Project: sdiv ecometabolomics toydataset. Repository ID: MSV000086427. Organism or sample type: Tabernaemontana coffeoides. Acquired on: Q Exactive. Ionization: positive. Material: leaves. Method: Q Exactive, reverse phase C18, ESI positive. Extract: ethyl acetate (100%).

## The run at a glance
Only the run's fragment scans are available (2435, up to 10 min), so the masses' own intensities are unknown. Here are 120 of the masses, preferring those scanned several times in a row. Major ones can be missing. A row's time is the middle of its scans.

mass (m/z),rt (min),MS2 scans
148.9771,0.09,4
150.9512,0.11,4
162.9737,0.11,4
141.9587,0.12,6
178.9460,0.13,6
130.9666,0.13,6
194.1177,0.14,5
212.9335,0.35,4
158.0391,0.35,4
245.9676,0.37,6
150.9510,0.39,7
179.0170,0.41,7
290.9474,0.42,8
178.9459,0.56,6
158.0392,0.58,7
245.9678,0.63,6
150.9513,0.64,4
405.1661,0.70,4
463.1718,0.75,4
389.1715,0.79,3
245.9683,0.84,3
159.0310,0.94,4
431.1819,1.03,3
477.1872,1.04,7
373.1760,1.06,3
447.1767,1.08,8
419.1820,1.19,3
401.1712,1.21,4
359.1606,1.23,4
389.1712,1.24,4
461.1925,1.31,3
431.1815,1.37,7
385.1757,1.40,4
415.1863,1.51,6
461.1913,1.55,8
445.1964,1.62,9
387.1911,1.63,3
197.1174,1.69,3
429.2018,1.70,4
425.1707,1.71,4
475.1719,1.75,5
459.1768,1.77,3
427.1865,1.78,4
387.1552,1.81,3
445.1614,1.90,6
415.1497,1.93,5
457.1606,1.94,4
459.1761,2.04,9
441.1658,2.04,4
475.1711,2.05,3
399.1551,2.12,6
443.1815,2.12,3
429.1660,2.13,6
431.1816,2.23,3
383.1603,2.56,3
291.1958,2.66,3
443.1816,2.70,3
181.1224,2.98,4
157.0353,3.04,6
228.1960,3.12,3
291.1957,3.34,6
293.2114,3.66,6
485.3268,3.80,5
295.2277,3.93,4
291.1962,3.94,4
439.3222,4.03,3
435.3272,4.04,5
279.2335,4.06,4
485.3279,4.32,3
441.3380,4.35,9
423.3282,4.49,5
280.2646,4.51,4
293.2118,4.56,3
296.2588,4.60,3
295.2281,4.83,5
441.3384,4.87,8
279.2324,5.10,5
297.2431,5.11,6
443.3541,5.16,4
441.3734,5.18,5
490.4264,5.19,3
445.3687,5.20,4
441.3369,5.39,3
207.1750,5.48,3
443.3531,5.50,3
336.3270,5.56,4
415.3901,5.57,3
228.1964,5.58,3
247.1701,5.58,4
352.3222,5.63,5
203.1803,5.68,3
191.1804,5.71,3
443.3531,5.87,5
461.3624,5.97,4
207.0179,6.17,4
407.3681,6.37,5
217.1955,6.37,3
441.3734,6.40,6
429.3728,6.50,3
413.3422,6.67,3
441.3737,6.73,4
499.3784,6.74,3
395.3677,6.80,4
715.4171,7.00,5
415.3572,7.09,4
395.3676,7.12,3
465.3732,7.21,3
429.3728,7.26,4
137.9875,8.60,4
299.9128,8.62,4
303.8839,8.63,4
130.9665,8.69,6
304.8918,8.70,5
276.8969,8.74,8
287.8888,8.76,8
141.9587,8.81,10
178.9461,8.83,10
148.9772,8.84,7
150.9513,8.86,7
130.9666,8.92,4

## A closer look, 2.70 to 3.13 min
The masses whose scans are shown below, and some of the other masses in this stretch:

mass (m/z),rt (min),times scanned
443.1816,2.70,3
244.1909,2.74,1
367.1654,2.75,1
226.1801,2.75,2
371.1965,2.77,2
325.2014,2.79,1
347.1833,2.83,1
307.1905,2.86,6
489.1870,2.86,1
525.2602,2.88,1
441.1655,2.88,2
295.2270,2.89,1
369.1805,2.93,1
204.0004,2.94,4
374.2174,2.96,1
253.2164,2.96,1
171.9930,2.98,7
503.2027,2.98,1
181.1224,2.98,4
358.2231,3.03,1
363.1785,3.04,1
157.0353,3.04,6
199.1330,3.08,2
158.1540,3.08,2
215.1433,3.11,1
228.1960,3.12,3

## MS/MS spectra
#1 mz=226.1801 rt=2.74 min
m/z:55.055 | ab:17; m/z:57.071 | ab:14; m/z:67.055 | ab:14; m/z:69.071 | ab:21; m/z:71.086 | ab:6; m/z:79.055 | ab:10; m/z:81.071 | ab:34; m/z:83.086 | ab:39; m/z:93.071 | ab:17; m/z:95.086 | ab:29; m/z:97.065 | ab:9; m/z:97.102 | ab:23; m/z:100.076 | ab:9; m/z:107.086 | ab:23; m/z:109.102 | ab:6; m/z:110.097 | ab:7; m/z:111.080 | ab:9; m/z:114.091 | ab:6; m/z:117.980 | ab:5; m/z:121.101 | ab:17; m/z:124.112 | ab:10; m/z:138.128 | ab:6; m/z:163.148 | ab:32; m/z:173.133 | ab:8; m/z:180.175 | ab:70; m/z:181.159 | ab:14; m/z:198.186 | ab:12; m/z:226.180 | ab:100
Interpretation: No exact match. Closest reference: FA 13:1;O2 ([M+H-H2O]+ 227.1642), shifted by -0.9840 (+HN -O). 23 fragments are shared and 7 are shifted. That gives C13H24NO2+. Reads as O replaced by NH (such as acid to amide). The formula is firmer than the structure.
Peak formulas, by exact mass: 226.180 precursor | 181.159 C12H21O+ (loss of CH3NO) | 180.175 C12H22N+ (loss of CH2O2) | 163.148 C12H19+ (loss of CH5NO2) | 138.128 C9H16N+ (loss of C4H8O2) | 124.112 C8H14N+ (loss of C5H10O2) | 114.091 C6H12NO+ (loss of C7H12O) | 111.080 C7H11O+ (loss of C6H13NO) | 110.097 C7H12N+ (loss of C6H12O2) | 109.102 C8H13+ (loss of C5H11NO2) | 107.086 C8H11+ (loss of C5H13NO2) | 100.076 C5H10NO+ (loss of C8H14O) | 97.102 C7H13+ (loss of C6H11NO2) | 97.065 C6H9O+ (loss of C7H15NO) | 95.086 C7H11+ (loss of C6H13NO2) | 93.071 C7H9+ (loss of C6H15NO2) | 83.086 C6H11+ (loss of C7H13NO2) | 81.071 C6H9+ (loss of C7H15NO2) | 79.055 C6H7+ (loss of C7H17NO2) | 71.086 C5H11+ (loss of C8H13NO2) | 69.071 C5H9+ (loss of C8H15NO2) | 67.055 C5H7+ (loss of C8H17NO2) | 57.071 C4H9+ (loss of C9H15NO2) | 55.055 C4H7+ (loss of C9H17NO2)

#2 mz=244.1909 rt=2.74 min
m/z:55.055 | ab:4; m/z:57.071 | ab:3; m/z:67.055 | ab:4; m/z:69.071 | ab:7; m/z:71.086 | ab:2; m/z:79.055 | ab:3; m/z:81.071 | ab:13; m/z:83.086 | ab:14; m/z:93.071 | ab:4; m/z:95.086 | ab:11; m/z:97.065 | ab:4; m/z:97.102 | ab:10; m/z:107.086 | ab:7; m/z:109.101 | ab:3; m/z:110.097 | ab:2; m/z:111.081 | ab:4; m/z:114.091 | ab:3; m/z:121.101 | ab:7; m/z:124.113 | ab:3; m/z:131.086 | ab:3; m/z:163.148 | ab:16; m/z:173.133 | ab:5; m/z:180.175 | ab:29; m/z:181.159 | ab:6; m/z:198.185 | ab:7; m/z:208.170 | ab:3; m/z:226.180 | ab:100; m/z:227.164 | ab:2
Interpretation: Ion C13H26NO3+, likely [M+H]+ of C13H25NO3; structure open. Likely class: Fatty Acyls.
Candidates for C13H25NO3 [M+H]+, with the chance of each: 13-amino-13-oxotridecanoic acid, NC(=O)CCCCCCCCCCCC(=O)O (in silico) (0.21) | something else (0.79)
Peak formulas, by exact mass: 226.180 C13H24NO2+ (loss of H2O) | 198.185 C12H24NO+ (loss of CH2O2) | 181.159 C12H21O+ (loss of CH5NO2) | 180.175 C12H22N+ (loss of CH2O2 + H2O) | 173.133 C13H17+ | 163.148 C12H19+ | 111.081 C7H11O+ (loss of C6H15NO2) | 107.086 C8H11+ | 97.102 C7H13+ (loss of C6H13NO3) | 95.086 C7H11+ (loss of C6H15NO3) | 83.086 C6H11+ (loss of C7H15NO3) | 81.071 C6H9+ (loss of C7H17NO3) | 69.071 C5H9+ (loss of C8H17NO3) | 67.055 C5H7+ (loss of C8H19NO3)

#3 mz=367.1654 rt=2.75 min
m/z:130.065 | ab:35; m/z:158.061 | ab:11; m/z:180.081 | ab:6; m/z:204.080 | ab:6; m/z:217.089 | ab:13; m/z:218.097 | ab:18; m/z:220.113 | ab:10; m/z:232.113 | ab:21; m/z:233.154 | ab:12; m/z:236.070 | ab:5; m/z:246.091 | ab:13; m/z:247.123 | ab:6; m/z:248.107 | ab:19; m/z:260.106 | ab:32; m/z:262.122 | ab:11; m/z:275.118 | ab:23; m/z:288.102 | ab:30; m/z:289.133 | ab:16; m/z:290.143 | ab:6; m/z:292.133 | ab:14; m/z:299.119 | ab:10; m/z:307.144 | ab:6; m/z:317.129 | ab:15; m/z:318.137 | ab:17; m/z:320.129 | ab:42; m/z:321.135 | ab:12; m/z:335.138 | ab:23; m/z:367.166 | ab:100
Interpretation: Ion C21H23N2O4+, likely [M+H]+ of C21H22N2O4; structure open.
Peak formulas, by exact mass: 367.166 precursor | 335.138 C20H19N2O3+ (loss of CH4O) | 320.129 C20H18NO3+ (loss of CH5NO) | 318.137 C20H18N2O2+• | 317.129 C20H17N2O2+ | 307.144 C19H19N2O2+ (loss of C2H4O2) | 299.119 C20H15N2O+ | 292.133 C19H18NO2+ (loss of C2H5NO2) | 290.143 C19H18N2O+• | 289.133 C19H17N2O+ (loss of C2H6O3) | 288.102 C19H14NO2+ | 275.118 C18H15N2O+ (loss of C3H8O3) | 262.122 C15H18O4+• | 248.107 C17H14NO+ (loss of C4H9NO3) | 247.123 C17H15N2+ (loss of C4H8O4) | 246.091 C17H12NO+ (loss of C4H11NO3) | 232.113 C17H14N+ (loss of C4H9NO4) | 220.113 C16H14N+ (loss of C5H9NO4) | 218.097 C16H12N+ (loss of C5H11NO4) | 217.089 C16H11N+• | 204.080 C15H10N+ (loss of C6H13NO4) | 180.081 C13H10N+ (loss of C8H13NO4) | 158.061 C10H8NO+ | 130.065 C9H8N+

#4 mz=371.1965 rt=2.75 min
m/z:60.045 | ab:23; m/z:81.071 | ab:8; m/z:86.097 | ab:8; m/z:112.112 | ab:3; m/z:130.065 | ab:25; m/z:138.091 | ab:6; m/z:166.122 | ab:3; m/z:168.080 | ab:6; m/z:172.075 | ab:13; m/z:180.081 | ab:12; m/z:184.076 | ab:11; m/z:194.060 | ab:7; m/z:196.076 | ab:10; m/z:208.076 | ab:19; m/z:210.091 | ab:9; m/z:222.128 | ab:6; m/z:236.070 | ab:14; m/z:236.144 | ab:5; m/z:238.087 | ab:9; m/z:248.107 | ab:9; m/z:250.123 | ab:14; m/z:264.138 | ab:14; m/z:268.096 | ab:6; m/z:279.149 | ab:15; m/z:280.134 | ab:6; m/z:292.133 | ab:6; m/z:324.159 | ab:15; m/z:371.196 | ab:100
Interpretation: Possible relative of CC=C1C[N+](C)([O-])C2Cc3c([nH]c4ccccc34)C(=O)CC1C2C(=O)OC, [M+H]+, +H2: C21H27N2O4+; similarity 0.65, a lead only. Candidate ion formulas, none certain: C21H27N2O4+ 0.68. Top candidate: [M+H]+ of C21H26N2O4. If C21H27N2O4+: assigned product ions: 324.159 C20H22NO3+, 292.133 C19H18NO2+, 280.134 C18H18NO2+, 279.149 C18H19N2O+, 268.096 C16H14NO3+, 264.138 C18H18NO+, 250.123 C17H16NO+, 238.087 C15H12NO2+, 236.144 C17H18N+, 222.128 C16H16N+, 208.076 C14H10NO+, 196.076 C13H10NO+, 194.060 C13H8NO+, 184.076 C12H10NO+, 180.081 C13H10N+, 172.075 C11H10NO+, 168.080 C12H10N+, 166.122 C10H16NO+, 138.091 C8H12NO+, 130.065 C9H8N+, 112.112 C7H14N+, 86.097 C5H12N+, 81.071 C6H9+, 60.045 C2H6NO+. Precursor loses C3H9NO2 to 280.134.

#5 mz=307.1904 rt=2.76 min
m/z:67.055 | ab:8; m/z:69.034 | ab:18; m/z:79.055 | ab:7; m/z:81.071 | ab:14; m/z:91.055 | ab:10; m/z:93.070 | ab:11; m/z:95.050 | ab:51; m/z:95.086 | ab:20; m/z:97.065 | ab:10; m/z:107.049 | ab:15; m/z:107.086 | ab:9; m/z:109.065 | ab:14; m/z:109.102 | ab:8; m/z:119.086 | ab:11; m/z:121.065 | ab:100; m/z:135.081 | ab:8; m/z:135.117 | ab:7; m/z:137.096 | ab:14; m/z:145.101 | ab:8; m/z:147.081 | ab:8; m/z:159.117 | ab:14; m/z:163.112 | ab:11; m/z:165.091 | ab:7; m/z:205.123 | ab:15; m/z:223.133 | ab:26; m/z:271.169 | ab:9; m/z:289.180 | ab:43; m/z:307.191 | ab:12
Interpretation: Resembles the [M+H-H2O]+ spectrum of FA 18:3;O2 (m/z 293.2111); the precursor differs by +O -H2. 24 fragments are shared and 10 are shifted. That gives C18H27O4+. The scaffold is a hypothesis.
Peak formulas, by exact mass: 307.191 precursor | 289.180 C18H25O3+ (loss of H2O) | 223.133 C13H19O3+ (loss of C5H8O) | 205.123 C13H17O2+ (loss of C5H10O2) | 163.112 C11H15O+ (loss of C7H12O3) | 159.117 C12H15+ (loss of C6H12O4) | 147.081 C10H11O+ (loss of C8H16O3) | 145.101 C11H13+ (loss of C7H14O4) | 137.096 C9H13O+ (loss of C9H14O3) | 135.117 C10H15+ (loss of C8H12O4) | 135.081 C9H11O+ (loss of C9H16O3) | 121.065 C8H9O+ (loss of C10H18O3) | 119.086 C9H11+ (loss of C9H16O4) | 109.102 C8H13+ (loss of C10H14O4) | 109.065 C7H9O+ (loss of C11H18O3) | 107.086 C8H11+ | 107.049 C7H7O+ | 97.065 C6H9O+ | 95.086 C7H11+ | 95.050 C6H7O+ | 93.070 C7H9+ | 91.055 C7H7+ | 81.071 C6H9+ | 79.055 C6H7+ | 69.034 C4H5O+ | 67.055 C5H7+

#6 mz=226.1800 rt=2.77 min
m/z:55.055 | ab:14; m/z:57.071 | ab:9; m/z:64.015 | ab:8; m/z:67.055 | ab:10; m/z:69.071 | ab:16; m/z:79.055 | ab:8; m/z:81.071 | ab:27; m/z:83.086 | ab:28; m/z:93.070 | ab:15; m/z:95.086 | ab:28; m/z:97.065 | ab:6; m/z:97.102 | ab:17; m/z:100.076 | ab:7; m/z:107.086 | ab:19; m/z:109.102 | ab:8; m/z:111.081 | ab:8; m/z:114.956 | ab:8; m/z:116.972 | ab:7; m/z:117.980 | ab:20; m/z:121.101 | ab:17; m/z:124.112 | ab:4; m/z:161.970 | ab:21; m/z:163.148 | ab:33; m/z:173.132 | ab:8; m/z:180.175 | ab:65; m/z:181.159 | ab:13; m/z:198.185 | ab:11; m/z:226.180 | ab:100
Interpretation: Appears at about the same time as scan 2, and the two masses fit one molecule, C13H25NO3, as [M+H]+ there and [M+H-H2O]+ here. The ion is then C13H24NO2+.
Peak formulas, by exact mass: 226.180 precursor | 181.159 C12H21O+ (loss of CH3NO) | 180.175 C12H22N+ (loss of CH2O2) | 163.148 C12H19+ (loss of CH5NO2) | 124.112 C8H14N+ (loss of C5H10O2) | 111.081 C7H11O+ (loss of C6H13NO) | 109.102 C8H13+ (loss of C5H11NO2) | 107.086 C8H11+ (loss of C5H13NO2) | 100.076 C5H10NO+ (loss of C8H14O) | 97.102 C7H13+ (loss of C6H11NO2) | 97.065 C6H9O+ (loss of C7H15NO) | 95.086 C7H11+ (loss of C6H13NO2) | 93.070 C7H9+ (loss of C6H15NO2) | 83.086 C6H11+ (loss of C7H13NO2) | 81.071 C6H9+ (loss of C7H15NO2) | 79.055 C6H7+ (loss of C7H17NO2) | 69.071 C5H9+ (loss of C8H15NO2) | 67.055 C5H7+ (loss of C8H17NO2) | 57.071 C4H9+ (loss of C9H15NO2) | 55.055 C4H7+ (loss of C9H17NO2)

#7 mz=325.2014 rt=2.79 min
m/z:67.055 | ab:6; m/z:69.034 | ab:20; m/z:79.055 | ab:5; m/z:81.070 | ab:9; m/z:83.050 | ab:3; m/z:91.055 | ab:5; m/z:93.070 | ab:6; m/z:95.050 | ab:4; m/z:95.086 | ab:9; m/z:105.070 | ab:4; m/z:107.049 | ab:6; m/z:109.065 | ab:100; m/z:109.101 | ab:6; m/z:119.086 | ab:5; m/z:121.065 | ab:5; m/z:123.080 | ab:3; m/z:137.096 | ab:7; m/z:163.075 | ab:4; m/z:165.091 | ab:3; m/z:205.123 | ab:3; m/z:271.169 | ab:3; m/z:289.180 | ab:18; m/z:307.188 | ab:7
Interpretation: The ion is C18H29O5+.
Peak formulas, by exact mass: 289.180 C18H25O3+ (loss of 2 H2O) | 137.096 C9H13O+ (loss of C9H16O4) | 121.065 C8H9O+ | 119.086 C9H11+ | 109.101 C8H13+ | 109.065 C7H9O+ | 107.049 C7H7O+ | 95.086 C7H11+ | 95.050 C6H7O+ | 93.070 C7H9+ | 91.055 C7H7+ | 81.070 C6H9+ | 79.055 C6H7+ | 69.034 C4H5O+ | 67.055 C5H7+

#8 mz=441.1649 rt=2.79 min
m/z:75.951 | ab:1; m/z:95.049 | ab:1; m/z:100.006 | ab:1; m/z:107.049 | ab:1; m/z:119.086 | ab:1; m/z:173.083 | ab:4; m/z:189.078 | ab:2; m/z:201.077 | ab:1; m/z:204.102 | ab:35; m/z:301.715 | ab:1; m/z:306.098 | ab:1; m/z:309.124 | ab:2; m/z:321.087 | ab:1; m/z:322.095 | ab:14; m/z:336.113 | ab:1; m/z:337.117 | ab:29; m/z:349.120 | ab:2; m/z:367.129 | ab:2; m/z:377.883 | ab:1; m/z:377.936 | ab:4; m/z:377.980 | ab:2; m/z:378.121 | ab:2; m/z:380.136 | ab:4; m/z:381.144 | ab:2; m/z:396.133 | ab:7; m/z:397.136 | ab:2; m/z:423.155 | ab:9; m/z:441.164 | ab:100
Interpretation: Ion C23H25N2O7+, likely [M+H]+ of C23H24N2O7; structure open.
Peak formulas, by exact mass: 441.164 precursor | 423.155 C23H23N2O6+ (loss of H2O) | 396.133 C21H20N2O6+• | 381.144 C21H21N2O5+ (loss of C2H4O2) | 380.136 C21H20N2O5+• | 367.129 C20H19N2O5+ (loss of C3H6O2) | 349.120 C20H17N2O4+ (loss of C3H8O3) | 322.095 C15H16NO7+ (loss of C8H9N) | 309.124 C18H17N2O3+ (loss of C5H8O4) | 306.098 C15H16NO6+ (loss of C8H9NO) | 204.102 C12H14NO2+ | 173.083 C11H11NO+•

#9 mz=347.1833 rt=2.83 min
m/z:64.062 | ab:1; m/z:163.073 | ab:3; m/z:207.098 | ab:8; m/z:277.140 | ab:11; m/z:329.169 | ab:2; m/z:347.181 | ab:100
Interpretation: Candidate ion formulas, none certain: C15H27N2O7+ 0.20.

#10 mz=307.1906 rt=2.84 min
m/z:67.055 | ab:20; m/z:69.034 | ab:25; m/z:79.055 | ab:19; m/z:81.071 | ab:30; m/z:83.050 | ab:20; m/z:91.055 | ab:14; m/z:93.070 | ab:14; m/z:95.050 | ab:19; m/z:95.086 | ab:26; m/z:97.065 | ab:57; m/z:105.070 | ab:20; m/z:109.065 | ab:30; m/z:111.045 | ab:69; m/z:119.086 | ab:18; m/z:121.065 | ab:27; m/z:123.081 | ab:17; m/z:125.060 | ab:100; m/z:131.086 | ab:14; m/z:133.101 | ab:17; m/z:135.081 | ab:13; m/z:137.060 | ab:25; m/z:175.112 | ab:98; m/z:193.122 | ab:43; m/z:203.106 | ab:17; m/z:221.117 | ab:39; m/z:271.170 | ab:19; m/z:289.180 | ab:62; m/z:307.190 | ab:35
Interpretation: The ion is C18H27O4+.
Peak formulas, by exact mass: 307.190 precursor | 289.180 C18H25O3+ (loss of H2O) | 271.170 C18H23O2+ (loss of 2 H2O) | 221.117 C13H17O3+ (loss of C5H10O) | 203.106 C13H15O2+ (loss of C5H12O2) | 193.122 C12H17O2+ (loss of C6H10O2) | 175.112 C12H15O+ (loss of C6H12O3) | 137.060 C8H9O2+ (loss of C10H18O2) | 135.081 C9H11O+ (loss of C9H16O3) | 133.101 C10H13+ (loss of C8H14O4) | 131.086 C10H11+ (loss of C8H16O4) | 125.060 C7H9O2+ (loss of C11H18O2) | 123.081 C8H11O+ (loss of C10H16O3) | 121.065 C8H9O+ (loss of C10H18O3) | 119.086 C9H11+ (loss of C9H16O4) | 111.045 C6H7O2+ (loss of C12H20O2) | 109.065 C7H9O+ (loss of C11H18O3) | 105.070 C8H9+ | 97.065 C6H9O+ | 95.086 C7H11+ | 95.050 C6H7O+ | 93.070 C7H9+ | 91.055 C7H7+ | 83.050 C5H7O+ | 81.071 C6H9+ | 79.055 C6H7+ | 69.034 C4H5O+ | 67.055 C5H7+

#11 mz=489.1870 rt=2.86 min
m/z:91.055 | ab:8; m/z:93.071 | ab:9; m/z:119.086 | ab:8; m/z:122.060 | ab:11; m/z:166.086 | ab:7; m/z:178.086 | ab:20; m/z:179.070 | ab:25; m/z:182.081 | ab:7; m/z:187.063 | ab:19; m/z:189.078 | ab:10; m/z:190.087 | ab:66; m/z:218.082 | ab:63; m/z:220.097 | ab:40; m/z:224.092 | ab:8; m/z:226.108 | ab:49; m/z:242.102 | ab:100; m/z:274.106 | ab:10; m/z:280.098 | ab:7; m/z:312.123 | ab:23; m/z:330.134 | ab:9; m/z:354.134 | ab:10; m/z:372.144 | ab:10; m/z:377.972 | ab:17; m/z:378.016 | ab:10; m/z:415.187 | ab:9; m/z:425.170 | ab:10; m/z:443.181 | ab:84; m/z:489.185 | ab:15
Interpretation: Candidate ion formulas, none certain: C24H29N2O9+ 0.61. Top candidate: [M+H]+ of C24H28N2O9. If C24H29N2O9+: assigned ions: 443.181 C23H27N2O7+, 415.187 C22H27N2O6+, 354.134 C20H20NO5+, 330.134 C18H20NO5+, 312.123 C18H18NO4+, 280.098 C17H14NO3+, 242.102 C11H16NO5+, 226.108 C11H16NO4+, 224.092 C11H14NO4+, 220.097 C12H14NO3+, 218.082 C12H12NO3+, 190.087 C11H12NO2+, 182.081 C9H12NO3+, 179.070 C10H11O3+, 178.086 C10H12NO2+, 166.086 C9H12NO2+, 122.060 C7H8NO+, 119.086 C9H11+, 93.071 C7H9+, 91.055 C7H7+. Precursor loses CH2O2 to 443.181.

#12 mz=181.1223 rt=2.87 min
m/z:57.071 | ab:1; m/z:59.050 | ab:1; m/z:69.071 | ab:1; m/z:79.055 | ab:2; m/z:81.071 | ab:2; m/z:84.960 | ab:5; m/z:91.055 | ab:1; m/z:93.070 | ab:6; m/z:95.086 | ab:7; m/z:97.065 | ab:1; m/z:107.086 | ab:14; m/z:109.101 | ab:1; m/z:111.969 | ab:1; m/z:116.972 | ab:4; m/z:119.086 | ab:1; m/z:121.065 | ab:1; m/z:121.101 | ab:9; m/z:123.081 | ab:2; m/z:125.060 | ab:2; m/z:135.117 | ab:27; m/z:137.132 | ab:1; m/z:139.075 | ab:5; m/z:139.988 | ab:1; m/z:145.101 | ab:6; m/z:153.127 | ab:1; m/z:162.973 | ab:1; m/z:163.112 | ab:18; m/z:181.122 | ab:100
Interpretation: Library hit: Dihydroactinidiolide; C11H16O2; [M+H]+; CC1(C)CCCC2(C)OC(=O)C=C12. (Organoheterocyclic compounds / Benzofurans).
Peak formulas, by exact mass: 181.122 precursor | 163.112 C11H15O+ (loss of H2O) | 153.127 C10H17O+ (loss of CO) | 145.101 C11H13+ (loss of 2 H2O) | 139.075 C8H11O2+ (loss of C3H6) | 137.132 C10H17+ (loss of CO2) | 135.117 C10H15+ (loss of CH2O2) | 125.060 C7H9O2+ (loss of C4H8) | 123.081 C8H11O+ (loss of C3H6O) | 121.065 C8H9O+ (loss of C3H8O) | 119.086 C9H11+ (loss of C2H6O2) | 109.101 C8H13+ (loss of C3H4O2) | 107.086 C8H11+ (loss of C3H6O2) | 97.065 C6H9O+ (loss of C5H8O) | 95.086 C7H11+ (loss of C4H6O2) | 93.070 C7H9+ (loss of C4H8O2) | 91.055 C7H7+ (loss of C4H10O2) | 81.071 C6H9+ (loss of C5H8O2) | 79.055 C6H7+ (loss of C5H10O2) | 69.071 C5H9+ (loss of C6H8O2) | 59.050 C3H7O+ (loss of C8H10O) | 57.071 C4H9+ (loss of C7H8O2)

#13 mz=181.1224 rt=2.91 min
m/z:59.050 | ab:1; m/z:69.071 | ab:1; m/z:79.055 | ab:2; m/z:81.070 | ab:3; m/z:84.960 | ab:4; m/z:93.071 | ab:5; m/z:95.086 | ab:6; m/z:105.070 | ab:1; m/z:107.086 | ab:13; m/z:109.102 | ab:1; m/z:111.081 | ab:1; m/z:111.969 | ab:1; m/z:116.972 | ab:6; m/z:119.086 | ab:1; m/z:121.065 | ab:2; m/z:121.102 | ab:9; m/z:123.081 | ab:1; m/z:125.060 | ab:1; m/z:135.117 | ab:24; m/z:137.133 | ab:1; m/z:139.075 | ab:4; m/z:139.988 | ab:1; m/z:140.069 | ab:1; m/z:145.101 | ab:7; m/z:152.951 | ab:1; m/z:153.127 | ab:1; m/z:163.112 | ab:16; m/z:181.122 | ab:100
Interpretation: Neutral formula C11H16O2 ([M+H]+); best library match Dihydroactinidiolide, SMILES C12=CC(=O)OC1(C)CCCC2(C)C. Class: Organoheterocyclic compounds / Benzofurans.
Peak formulas, by exact mass: 181.122 precursor | 163.112 C11H15O+ (loss of H2O) | 153.127 C10H17O+ (loss of CO) | 145.101 C11H13+ (loss of 2 H2O) | 139.075 C8H11O2+ (loss of C3H6) | 137.133 C10H17+ (loss of CO2) | 135.117 C10H15+ (loss of CH2O2) | 125.060 C7H9O2+ (loss of C4H8) | 123.081 C8H11O+ (loss of C3H6O) | 121.065 C8H9O+ (loss of C3H8O) | 119.086 C9H11+ (loss of C2H6O2) | 109.102 C8H13+ (loss of C3H4O2) | 107.086 C8H11+ (loss of C3H6O2) | 105.070 C8H9+ (loss of C3H8O2) | 95.086 C7H11+ (loss of C4H6O2) | 93.071 C7H9+ (loss of C4H8O2) | 81.070 C6H9+ (loss of C5H8O2) | 79.055 C6H7+ (loss of C5H10O2) | 69.071 C5H9+ (loss of C6H8O2) | 59.050 C3H7O+ (loss of C8H10O)

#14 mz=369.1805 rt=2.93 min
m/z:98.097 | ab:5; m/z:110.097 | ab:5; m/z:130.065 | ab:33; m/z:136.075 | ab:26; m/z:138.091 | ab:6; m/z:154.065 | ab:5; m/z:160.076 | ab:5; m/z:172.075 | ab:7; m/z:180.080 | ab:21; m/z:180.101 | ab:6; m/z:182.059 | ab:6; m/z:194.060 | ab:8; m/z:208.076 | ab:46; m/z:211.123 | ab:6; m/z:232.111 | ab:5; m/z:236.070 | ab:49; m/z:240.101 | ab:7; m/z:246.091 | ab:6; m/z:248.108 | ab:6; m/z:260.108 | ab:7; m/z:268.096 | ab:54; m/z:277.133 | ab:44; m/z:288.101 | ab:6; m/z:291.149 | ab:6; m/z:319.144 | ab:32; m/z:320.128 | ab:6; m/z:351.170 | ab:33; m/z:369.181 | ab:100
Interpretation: Ion C21H25N2O4+, likely [M+H]+ of C21H24N2O4; structure open.
Candidates for C21H24N2O4 [M+H]+, with the chance of each: CC=C1CN(C)C2C(O)c3c([nH]c4ccccc34)C(=O)CC1C2C(=O)OC (in silico) (0.13) | something else (0.87)
Peak formulas, by exact mass: 369.181 precursor | 351.170 C21H23N2O3+ (loss of H2O) | 320.128 C20H18NO3+ | 319.144 C20H19N2O2+ | 291.149 C19H19N2O+ (loss of C2H6O3) | 277.133 C18H17N2O+ (loss of C3H8O3) | 268.096 C16H14NO3+ (loss of C5H11NO) | 260.108 C18H14NO+ | 248.108 C17H14NO+ (loss of C4H11NO3) | 246.091 C14H14O4+• | 236.070 C15H10NO2+ (loss of C6H15NO2) | 211.123 C14H15N2+ (loss of C7H10O4) | 208.076 C14H10NO+ (loss of C7H15NO3) | 194.060 C13H8NO+ (loss of C8H17NO3) | 182.059 C9H10O4+• | 180.080 C13H10N+ (loss of C8H15NO4) | 172.075 C11H10NO+ (loss of C10H15NO3) | 160.076 C10H10NO+ | 154.065 C11H8N+ | 138.091 C8H12NO+ | 136.075 C8H10NO+ | 130.065 C9H8N+ | 110.097 C7H12N+ | 98.097 C6H12N+

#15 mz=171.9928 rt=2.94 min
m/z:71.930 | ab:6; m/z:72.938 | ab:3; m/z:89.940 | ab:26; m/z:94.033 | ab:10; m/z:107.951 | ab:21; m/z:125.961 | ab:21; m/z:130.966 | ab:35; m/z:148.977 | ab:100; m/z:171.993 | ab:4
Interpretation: Likely inorganic or metal-containing ion.

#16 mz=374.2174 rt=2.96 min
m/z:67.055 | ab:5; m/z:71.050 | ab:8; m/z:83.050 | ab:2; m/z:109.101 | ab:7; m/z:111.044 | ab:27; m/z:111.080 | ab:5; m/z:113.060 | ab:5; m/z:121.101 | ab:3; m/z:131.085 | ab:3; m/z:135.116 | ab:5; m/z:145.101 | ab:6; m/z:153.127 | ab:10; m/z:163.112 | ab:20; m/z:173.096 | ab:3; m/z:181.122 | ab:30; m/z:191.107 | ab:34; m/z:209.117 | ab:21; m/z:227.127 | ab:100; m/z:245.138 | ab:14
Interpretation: Ion C18H32NO7+, likely [M+NH4]+ of C18H28O7; structure open.
Peak formulas, by exact mass: 227.127 C12H19O4+ (loss of C6H13NO3) | 209.117 C12H17O3+ (loss of C6H15NO4) | 191.107 C12H15O2+ | 181.122 C11H17O2+ (loss of C7H15NO5) | 163.112 C11H15O+ | 153.127 C10H17O+ | 145.101 C11H13+ | 135.116 C10H15+ | 113.060 C6H9O2+ | 111.080 C7H11O+ | 111.044 C6H7O2+ | 109.101 C8H13+ | 71.050 C4H7O+ | 67.055 C5H7+

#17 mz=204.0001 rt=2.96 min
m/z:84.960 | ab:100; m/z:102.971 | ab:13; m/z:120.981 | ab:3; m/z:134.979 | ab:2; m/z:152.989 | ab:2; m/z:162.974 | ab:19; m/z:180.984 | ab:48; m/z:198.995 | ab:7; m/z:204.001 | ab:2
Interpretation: Likely inorganic or metal-containing ion.

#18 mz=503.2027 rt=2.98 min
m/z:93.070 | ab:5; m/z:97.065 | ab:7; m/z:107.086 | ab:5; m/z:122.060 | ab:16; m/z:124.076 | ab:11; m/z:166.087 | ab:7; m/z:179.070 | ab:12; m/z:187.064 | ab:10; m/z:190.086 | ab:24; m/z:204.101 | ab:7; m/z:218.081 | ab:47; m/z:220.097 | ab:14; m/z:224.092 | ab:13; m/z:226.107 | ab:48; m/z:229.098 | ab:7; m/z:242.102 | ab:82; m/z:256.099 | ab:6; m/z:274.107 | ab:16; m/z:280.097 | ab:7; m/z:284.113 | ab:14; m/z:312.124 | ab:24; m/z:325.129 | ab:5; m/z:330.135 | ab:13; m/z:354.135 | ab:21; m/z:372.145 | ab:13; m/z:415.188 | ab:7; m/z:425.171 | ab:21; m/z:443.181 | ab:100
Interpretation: Precursor loses C2H4O2 to 443.181. Fragments with one fitting formula: 93.070 C7H9+.

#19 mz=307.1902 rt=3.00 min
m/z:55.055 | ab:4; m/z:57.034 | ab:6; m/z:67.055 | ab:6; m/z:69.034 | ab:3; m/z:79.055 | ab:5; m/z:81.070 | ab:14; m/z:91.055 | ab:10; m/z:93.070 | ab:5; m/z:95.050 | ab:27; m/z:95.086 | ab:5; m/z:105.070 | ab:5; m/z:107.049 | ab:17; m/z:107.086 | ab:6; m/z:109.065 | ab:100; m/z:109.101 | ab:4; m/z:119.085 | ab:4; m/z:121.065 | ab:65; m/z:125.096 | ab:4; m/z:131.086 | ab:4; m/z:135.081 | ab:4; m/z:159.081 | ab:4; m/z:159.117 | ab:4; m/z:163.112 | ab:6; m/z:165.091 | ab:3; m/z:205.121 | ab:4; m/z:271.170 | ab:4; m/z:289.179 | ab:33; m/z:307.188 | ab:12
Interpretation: The ion is C18H27O4+.
Peak formulas, by exact mass: 307.188 precursor | 289.179 C18H25O3+ (loss of H2O) | 271.170 C18H23O2+ (loss of 2 H2O) | 163.112 C11H15O+ (loss of C7H12O3) | 159.081 C11H11O+ (loss of C7H16O3) | 131.086 C10H11+ (loss of C8H16O4) | 125.096 C8H13O+ (loss of C10H14O3) | 121.065 C8H9O+ (loss of C10H18O3) | 119.085 C9H11+ (loss of C9H16O4) | 109.065 C7H9O+ (loss of C11H18O3) | 107.086 C8H11+ | 107.049 C7H7O+ | 105.070 C8H9+ | 95.086 C7H11+ | 95.050 C6H7O+ | 93.070 C7H9+ | 91.055 C7H7+ | 81.070 C6H9+ | 79.055 C6H7+ | 67.055 C5H7+ | 57.034 C3H5O+

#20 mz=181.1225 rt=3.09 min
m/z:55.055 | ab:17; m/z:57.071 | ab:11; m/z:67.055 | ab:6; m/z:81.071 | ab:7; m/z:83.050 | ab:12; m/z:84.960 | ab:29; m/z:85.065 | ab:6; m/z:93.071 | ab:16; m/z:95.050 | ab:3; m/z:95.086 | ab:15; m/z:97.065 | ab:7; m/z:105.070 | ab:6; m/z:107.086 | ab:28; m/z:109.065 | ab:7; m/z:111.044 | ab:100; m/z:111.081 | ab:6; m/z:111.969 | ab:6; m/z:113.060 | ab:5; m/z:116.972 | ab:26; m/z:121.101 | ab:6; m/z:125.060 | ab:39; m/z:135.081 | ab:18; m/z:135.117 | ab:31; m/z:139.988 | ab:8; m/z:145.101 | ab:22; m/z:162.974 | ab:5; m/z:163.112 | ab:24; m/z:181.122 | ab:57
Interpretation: The ion is C11H17O2+.
Peak formulas, by exact mass: 181.122 precursor | 163.112 C11H15O+ (loss of H2O) | 145.101 C11H13+ (loss of 2 H2O) | 135.117 C10H15+ (loss of CH2O2) | 135.081 C9H11O+ (loss of C2H6O) | 125.060 C7H9O2+ (loss of C4H8) | 113.060 C6H9O2+ (loss of C5H8) | 111.081 C7H11O+ (loss of C4H6O) | 111.044 C6H7O2+ (loss of C5H10) | 109.065 C7H9O+ (loss of C4H8O) | 107.086 C8H11+ (loss of C3H6O2) | 105.070 C8H9+ (loss of C3H8O2) | 97.065 C6H9O+ (loss of C5H8O) | 95.086 C7H11+ (loss of C4H6O2) | 93.071 C7H9+ (loss of C4H8O2) | 85.065 C5H9O+ (loss of C6H8O) | 83.050 C5H7O+ (loss of C6H10O) | 81.071 C6H9+ (loss of C5H8O2) | 67.055 C5H7+ (loss of C6H10O2) | 57.071 C4H9+ (loss of C7H8O2) | 55.055 C4H7+ (loss of C7H10O2)

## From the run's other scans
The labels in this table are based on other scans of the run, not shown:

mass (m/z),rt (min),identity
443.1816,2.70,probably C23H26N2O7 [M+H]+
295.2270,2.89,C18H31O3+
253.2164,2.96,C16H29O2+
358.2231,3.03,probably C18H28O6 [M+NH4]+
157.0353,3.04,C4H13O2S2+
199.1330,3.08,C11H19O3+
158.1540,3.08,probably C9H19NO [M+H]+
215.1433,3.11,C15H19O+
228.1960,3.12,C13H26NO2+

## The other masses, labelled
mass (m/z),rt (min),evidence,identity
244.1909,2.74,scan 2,probably C13H25NO3 [M+H]+
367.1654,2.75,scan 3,probably C21H22N2O4 [M+H]+
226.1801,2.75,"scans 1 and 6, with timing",probably [M+H-H2O]+ of the molecule that gives 244.1909 (C13H25NO3)
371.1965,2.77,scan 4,unassigned
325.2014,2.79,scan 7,C18H29O5+
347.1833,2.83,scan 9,unassigned
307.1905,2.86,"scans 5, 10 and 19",C18H27O4+
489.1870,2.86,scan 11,unassigned
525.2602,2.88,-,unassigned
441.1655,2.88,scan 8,probably C23H24N2O7 [M+H]+
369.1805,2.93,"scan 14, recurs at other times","probably C21H24N2O4 [M+H]+ (perhaps background, or a peak's tail)"
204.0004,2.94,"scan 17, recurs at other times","probably an inorganic or metal-containing ion (perhaps background, or a peak's tail)"
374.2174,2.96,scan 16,probably C18H28O7 [M+NH4]+
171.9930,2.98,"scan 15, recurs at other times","probably an inorganic or metal-containing ion (perhaps background, or a peak's tail)"
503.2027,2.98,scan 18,unassigned
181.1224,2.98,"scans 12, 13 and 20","putatively Dihydroactinidiolide, C11H16O2 [M+H]+"
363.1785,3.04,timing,probably [M+Na]+ of the molecule that gives 358.2231 (C18H28O6)

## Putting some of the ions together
- At 2.74 min, 2 masses probably come from one molecule, C13H25NO3: 244.1909 [M+H]+ and 226.1801 [M+H-H2O]+.
- At 3.03 min, 2 masses probably come from one molecule, C18H28O6: 358.2231 [M+NH4]+ and 363.1785 [M+Na]+.